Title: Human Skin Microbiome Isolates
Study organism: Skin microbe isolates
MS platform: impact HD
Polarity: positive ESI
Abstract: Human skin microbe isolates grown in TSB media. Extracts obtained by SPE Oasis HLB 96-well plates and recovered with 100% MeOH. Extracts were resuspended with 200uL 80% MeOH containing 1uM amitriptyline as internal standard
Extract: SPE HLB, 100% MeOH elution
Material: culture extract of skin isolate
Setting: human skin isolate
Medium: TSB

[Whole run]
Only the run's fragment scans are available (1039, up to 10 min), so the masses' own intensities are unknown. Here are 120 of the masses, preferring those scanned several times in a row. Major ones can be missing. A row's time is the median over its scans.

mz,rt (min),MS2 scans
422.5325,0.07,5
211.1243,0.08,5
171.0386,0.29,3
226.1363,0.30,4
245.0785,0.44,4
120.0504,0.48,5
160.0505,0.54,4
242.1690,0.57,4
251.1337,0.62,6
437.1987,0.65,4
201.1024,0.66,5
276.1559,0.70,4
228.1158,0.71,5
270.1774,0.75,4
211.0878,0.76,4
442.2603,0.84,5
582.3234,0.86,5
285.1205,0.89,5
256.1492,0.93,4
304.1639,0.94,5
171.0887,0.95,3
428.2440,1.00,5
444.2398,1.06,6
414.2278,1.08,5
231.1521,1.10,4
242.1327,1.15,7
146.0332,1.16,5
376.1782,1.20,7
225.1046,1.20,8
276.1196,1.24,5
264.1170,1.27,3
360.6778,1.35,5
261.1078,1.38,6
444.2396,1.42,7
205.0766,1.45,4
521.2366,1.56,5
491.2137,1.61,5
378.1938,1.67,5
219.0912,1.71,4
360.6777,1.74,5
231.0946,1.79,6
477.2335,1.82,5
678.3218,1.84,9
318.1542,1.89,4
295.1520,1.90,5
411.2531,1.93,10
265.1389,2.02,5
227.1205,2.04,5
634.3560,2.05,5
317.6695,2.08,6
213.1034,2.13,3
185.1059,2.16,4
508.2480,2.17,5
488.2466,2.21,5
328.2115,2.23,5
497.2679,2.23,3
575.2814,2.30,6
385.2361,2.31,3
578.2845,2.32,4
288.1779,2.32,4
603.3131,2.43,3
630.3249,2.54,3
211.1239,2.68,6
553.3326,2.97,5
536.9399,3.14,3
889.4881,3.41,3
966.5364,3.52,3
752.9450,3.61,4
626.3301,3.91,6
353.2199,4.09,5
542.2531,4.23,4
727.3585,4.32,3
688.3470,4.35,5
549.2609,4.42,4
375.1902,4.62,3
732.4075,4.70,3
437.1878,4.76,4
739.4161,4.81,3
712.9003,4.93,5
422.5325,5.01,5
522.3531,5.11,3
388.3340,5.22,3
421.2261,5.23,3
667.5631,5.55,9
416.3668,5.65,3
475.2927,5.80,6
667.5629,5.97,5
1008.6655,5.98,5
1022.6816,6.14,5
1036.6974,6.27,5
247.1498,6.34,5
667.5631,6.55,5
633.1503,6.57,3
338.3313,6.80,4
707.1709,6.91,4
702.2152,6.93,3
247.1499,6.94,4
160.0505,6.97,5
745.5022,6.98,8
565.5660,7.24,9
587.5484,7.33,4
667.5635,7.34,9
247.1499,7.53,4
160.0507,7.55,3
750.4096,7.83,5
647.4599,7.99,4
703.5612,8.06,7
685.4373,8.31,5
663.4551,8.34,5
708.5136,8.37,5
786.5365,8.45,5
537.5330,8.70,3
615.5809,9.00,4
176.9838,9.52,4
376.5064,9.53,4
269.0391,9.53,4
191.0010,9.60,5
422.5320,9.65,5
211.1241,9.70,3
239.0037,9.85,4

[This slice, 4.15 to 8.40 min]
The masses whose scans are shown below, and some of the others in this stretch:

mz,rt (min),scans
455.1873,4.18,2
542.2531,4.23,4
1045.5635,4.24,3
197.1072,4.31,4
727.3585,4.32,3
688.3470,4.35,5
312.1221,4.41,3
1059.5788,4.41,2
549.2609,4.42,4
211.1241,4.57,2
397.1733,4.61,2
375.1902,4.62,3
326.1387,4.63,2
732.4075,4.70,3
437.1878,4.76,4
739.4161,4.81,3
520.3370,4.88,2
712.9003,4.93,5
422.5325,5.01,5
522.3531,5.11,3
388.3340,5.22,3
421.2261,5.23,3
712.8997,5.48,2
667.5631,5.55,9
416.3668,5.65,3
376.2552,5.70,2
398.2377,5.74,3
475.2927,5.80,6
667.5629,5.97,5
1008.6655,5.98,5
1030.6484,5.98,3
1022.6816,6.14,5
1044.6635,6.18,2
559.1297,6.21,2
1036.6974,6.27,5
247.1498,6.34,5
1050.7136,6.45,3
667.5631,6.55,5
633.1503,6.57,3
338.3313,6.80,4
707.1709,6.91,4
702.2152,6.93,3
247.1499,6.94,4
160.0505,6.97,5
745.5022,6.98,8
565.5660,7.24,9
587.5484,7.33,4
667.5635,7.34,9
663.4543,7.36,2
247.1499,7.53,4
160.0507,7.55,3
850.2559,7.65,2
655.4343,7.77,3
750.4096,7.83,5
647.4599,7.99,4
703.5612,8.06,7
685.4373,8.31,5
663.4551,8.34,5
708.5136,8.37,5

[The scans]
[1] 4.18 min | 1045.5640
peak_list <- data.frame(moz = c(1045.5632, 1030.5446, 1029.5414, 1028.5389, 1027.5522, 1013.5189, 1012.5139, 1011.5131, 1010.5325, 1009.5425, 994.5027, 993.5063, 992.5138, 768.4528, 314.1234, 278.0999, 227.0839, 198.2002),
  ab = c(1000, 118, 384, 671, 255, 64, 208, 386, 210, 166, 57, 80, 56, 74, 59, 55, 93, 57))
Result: Precursor loses H2O to 1027.5522, 2 H2O to 1009.5425. No confident formula. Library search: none.

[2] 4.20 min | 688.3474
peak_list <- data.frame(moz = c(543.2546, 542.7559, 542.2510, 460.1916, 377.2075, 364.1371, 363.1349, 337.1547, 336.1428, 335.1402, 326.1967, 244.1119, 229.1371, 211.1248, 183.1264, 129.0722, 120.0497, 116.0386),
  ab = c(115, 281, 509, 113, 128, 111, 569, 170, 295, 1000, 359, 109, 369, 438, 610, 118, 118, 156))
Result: No confident formula. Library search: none.

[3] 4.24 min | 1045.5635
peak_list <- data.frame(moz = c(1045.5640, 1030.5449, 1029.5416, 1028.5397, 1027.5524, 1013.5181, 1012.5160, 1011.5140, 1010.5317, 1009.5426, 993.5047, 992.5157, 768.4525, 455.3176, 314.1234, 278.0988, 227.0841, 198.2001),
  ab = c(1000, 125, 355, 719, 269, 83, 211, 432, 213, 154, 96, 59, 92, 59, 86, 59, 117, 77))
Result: Precursor loses H2O to 1027.5524, 2 H2O to 1009.5426. No confident formula. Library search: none.

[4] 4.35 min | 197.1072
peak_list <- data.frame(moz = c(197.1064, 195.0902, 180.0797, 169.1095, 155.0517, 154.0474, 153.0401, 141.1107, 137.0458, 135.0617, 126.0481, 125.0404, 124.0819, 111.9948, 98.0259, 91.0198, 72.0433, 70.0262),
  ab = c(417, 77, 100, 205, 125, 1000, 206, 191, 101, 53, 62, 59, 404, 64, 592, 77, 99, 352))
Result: Precursor loses NH3 to 180.0797. No confident formula. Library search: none.

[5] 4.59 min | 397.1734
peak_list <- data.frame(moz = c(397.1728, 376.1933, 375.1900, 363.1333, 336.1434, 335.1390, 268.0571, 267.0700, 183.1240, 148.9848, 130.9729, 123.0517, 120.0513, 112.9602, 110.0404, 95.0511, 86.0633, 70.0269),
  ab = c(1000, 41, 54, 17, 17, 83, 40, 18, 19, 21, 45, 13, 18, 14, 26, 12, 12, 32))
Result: Ion formula probably C20H26N2NaO5+. This scan alone may not settle the call.

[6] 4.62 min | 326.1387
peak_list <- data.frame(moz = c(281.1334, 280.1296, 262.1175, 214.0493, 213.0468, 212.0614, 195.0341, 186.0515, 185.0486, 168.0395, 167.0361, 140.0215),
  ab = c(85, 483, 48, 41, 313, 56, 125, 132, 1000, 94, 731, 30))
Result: C19H20NO4+; most likely C19H19NO4 as [M+H]+. No structure assigned.

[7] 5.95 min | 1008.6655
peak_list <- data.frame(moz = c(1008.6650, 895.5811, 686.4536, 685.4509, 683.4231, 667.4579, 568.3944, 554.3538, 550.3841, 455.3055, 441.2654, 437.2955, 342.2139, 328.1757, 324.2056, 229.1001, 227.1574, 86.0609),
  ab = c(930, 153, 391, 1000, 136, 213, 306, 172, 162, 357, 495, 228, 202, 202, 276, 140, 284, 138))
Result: No confident formula. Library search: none. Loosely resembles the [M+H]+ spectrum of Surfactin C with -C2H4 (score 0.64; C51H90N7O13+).

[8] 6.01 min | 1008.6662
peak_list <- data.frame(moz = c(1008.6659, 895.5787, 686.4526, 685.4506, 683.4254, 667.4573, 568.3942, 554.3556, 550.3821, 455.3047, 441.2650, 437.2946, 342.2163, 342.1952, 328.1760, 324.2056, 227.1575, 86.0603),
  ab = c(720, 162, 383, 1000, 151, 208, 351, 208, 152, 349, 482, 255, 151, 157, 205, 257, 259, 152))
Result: Fragments with one fitting formula: 86.0603 C4H8NO+. No confident formula. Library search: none.

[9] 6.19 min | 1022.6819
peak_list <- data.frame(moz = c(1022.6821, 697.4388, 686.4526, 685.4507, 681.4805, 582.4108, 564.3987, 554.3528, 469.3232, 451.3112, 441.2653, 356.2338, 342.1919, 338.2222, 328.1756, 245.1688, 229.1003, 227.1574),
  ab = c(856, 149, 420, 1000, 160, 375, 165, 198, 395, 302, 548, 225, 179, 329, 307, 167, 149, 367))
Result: No confident formula. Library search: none.

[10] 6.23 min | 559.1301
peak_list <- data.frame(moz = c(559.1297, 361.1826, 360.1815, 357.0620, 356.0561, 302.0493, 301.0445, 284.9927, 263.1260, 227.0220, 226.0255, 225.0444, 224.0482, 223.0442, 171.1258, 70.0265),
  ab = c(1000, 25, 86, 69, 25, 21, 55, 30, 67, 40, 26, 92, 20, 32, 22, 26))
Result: Ion formula probably C26H25ClN6NaO3S+. This scan alone may not settle the call.
Chance of each structure for C26H25ClN6O3S [M+Na]+: N#CCCN(C1CCCC1)S(=O)(=O)c1ccc(Nc2ncc3c(n2)-c2ccc(Cl)cc2NC(=O)C3)cc1: 0.08; [C-]#[N+]CCN(C1CCCC1)S(=O)(=O)c1ccc(Nc2ncc3c(n2)-c2ccc(Cl)cc2NC(=O)C3)cc1: 0.03; something else: 0.89
Annotated peaks: m/z 70.0265 CH5NNaO+; m/z 357.0620 C17H11ClN6Na+; m/z 360.1815 C21H22N5O+; m/z 559.1297 C26H25ClN6NaO3S+ (precursor)

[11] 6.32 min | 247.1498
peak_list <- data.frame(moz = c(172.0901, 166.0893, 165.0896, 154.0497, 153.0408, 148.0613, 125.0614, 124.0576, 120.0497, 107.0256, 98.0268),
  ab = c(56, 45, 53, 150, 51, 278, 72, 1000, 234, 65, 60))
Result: No confident formula. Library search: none.

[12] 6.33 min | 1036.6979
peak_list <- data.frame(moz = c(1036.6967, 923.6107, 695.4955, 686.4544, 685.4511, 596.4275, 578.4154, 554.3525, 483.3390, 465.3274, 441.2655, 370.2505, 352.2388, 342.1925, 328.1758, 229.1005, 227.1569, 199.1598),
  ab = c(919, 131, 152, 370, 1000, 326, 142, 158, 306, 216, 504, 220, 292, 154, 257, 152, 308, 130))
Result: No confident formula. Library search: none.

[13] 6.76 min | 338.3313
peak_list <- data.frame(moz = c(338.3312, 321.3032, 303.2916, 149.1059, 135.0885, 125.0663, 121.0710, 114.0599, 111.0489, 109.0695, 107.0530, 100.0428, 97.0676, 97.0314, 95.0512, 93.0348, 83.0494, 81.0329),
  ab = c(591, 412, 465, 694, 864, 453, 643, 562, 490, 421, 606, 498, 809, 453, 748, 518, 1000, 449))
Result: Precursor loses NH3 to 321.3032. Fragments with one fitting formula: 83.0494 C5H7O+. No confident formula. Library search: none.

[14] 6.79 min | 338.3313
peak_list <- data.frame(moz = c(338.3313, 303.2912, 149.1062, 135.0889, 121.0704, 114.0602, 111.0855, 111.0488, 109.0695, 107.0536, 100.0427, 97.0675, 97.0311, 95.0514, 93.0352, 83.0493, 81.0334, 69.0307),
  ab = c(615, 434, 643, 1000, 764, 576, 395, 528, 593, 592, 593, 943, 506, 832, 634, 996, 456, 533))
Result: Fragments with one fitting formula: 83.0493 C5H7O+, 81.0334 C5H5O+. No confident formula. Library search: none.

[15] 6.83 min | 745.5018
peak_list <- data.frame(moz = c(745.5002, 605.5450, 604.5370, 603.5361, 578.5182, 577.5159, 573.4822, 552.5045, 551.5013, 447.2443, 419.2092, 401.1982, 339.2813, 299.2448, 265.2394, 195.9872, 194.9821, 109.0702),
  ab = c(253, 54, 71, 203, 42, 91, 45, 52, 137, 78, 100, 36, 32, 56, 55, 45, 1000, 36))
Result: Ion formula probably C38H75NaO10P+.
Annotated peaks: m/z 551.5013 C33H68NaO4+; m/z 577.5159 C35H70NaO4+; m/z 745.5002 C38H75NaO10P+ (precursor)

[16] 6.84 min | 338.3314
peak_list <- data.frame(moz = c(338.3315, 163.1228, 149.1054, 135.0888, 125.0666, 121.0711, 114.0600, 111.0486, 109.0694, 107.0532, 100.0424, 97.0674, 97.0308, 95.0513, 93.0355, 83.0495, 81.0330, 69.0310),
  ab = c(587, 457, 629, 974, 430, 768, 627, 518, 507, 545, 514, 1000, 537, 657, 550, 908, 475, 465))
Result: Fragments with one fitting formula: 83.0495 C5H7O+, 81.0330 C5H5O+. No confident formula. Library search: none.

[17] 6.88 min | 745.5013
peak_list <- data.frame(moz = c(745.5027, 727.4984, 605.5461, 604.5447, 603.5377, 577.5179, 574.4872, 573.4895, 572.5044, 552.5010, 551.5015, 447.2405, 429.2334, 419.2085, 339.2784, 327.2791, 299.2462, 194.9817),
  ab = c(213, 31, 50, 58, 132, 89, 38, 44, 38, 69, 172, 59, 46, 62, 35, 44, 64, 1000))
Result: Ion formula probably C38H75NaO10P+.
Annotated peaks: m/z 573.4895 C37H65O4+; m/z 605.5461 C37H74NaO4+; m/z 745.5027 C38H75NaO10P+ (precursor)

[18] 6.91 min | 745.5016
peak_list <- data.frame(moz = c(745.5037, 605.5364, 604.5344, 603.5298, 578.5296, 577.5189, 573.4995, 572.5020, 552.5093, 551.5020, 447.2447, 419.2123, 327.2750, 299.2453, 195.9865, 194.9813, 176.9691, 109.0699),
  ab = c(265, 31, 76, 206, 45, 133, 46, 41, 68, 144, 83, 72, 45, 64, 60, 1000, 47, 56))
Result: Ion formula probably C38H75NaO10P+.
Annotated peaks: m/z 573.4995 C34H70O4P+; m/z 577.5189 C37H69O4+; m/z 745.5037 C38H75NaO10P+ (precursor)

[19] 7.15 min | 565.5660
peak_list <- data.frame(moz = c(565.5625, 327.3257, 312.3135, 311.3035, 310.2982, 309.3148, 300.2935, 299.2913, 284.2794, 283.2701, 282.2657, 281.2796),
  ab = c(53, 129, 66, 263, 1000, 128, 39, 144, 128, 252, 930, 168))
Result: Candidate ion formulas, none certain: C36H73N2O2+, score 0.20. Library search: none.

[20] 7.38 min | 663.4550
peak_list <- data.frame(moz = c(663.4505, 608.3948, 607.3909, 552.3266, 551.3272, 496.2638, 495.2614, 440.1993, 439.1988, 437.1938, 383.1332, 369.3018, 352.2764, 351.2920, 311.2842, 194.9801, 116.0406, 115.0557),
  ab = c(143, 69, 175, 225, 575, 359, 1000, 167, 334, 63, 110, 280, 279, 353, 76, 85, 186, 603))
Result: Ion formula C42H64O4P+; adduct and structure open.

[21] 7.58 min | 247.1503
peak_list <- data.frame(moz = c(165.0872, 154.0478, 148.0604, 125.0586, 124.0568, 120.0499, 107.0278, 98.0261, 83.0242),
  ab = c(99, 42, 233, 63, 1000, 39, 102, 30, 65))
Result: No confident formula. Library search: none.

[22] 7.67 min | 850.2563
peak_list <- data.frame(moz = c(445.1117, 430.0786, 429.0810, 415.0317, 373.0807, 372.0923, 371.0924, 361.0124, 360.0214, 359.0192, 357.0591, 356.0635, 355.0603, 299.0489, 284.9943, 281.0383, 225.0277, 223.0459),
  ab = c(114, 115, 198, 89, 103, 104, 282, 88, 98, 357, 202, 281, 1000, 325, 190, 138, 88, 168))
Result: Ion formula probably C42H44NO18+. This ion alone may not settle the call.
Annotated peaks: m/z 371.0924 C23H15O5+; m/z 372.0923 C15H18NO10+; m/z 429.0810 C21H17O10+; m/z 445.1117 C22H21O10+

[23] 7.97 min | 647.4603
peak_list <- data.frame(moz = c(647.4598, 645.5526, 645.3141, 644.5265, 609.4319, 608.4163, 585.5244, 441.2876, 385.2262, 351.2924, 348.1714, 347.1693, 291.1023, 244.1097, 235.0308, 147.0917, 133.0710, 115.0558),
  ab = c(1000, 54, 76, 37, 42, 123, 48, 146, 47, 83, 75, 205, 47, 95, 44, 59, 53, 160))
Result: Ion formula probably C42H64O3P+. The call may need more than this one scan.

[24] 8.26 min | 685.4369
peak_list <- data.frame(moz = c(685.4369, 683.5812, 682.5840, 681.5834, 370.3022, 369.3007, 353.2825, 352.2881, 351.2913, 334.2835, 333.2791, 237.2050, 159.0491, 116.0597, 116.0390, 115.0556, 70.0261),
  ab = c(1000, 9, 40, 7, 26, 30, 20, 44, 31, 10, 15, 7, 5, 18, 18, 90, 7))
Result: Ion formula probably C42H63NaO4P+. This ion alone may not settle the call.

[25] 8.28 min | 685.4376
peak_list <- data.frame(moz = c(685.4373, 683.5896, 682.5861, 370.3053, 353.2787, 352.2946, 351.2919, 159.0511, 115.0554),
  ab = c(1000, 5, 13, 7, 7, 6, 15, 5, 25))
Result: Ion formula C42H63NaO4P+; adduct and structure open. This ion alone may not settle the call.

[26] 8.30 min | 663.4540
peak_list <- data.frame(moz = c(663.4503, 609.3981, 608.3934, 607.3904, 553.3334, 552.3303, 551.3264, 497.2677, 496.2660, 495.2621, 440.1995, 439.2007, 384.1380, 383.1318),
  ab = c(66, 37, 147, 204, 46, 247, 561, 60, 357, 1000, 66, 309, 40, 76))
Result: Ion formula C42H64O4P+; adduct and structure open. This scan alone may not settle the call.

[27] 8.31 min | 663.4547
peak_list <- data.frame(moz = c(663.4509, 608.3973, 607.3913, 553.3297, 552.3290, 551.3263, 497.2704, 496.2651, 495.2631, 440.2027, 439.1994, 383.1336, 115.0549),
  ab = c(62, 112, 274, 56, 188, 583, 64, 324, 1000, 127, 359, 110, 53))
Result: Ion formula C42H64O4P+; adduct and structure open. This scan alone may not settle the call.

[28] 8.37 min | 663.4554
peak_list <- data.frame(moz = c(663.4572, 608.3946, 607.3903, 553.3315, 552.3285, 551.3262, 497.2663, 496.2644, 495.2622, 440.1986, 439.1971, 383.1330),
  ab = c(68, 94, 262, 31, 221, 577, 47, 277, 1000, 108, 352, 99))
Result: Ion formula C42H64O4P+; adduct and structure open. This scan alone may not settle the call.

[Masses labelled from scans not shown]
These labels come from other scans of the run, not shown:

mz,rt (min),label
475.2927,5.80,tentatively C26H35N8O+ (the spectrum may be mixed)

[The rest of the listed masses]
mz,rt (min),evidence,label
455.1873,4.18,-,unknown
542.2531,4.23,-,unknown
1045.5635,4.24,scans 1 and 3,unknown
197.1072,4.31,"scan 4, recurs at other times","unknown (perhaps background, or a peak's tail)"
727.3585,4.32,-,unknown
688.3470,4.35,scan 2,unknown
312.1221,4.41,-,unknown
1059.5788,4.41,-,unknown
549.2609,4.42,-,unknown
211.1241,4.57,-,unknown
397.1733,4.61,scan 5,tentatively C20H26N2NaO5+
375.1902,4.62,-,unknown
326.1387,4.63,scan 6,probably C19H19NO4 [M+H]+
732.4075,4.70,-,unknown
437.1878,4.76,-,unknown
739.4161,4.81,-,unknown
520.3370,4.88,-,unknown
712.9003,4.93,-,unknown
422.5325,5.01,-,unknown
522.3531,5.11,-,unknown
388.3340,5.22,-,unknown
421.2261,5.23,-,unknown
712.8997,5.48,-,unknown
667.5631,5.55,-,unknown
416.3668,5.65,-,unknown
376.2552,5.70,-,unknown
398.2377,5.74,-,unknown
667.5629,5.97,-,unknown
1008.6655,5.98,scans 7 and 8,unknown
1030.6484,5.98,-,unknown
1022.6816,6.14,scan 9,unknown
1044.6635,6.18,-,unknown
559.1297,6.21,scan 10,tentatively C26H25ClN6NaO3S+
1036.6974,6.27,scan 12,unknown
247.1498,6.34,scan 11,unknown
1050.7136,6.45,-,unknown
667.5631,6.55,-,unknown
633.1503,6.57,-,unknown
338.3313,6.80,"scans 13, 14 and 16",unknown
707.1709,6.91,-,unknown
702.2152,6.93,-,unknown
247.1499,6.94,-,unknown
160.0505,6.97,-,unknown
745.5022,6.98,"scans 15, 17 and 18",tentatively C38H75NaO10P+
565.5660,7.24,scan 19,unknown
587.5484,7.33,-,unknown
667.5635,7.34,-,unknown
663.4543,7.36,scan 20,probably C42H64O4P+
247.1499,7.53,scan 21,unknown
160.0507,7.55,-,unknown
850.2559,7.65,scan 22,tentatively C42H44NO18+
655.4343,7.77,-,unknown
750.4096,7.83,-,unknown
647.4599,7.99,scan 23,tentatively C42H64O3P+
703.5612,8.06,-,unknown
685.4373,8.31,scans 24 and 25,tentatively C42H63NaO4P+
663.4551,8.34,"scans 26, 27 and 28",probably C42H64O4P+
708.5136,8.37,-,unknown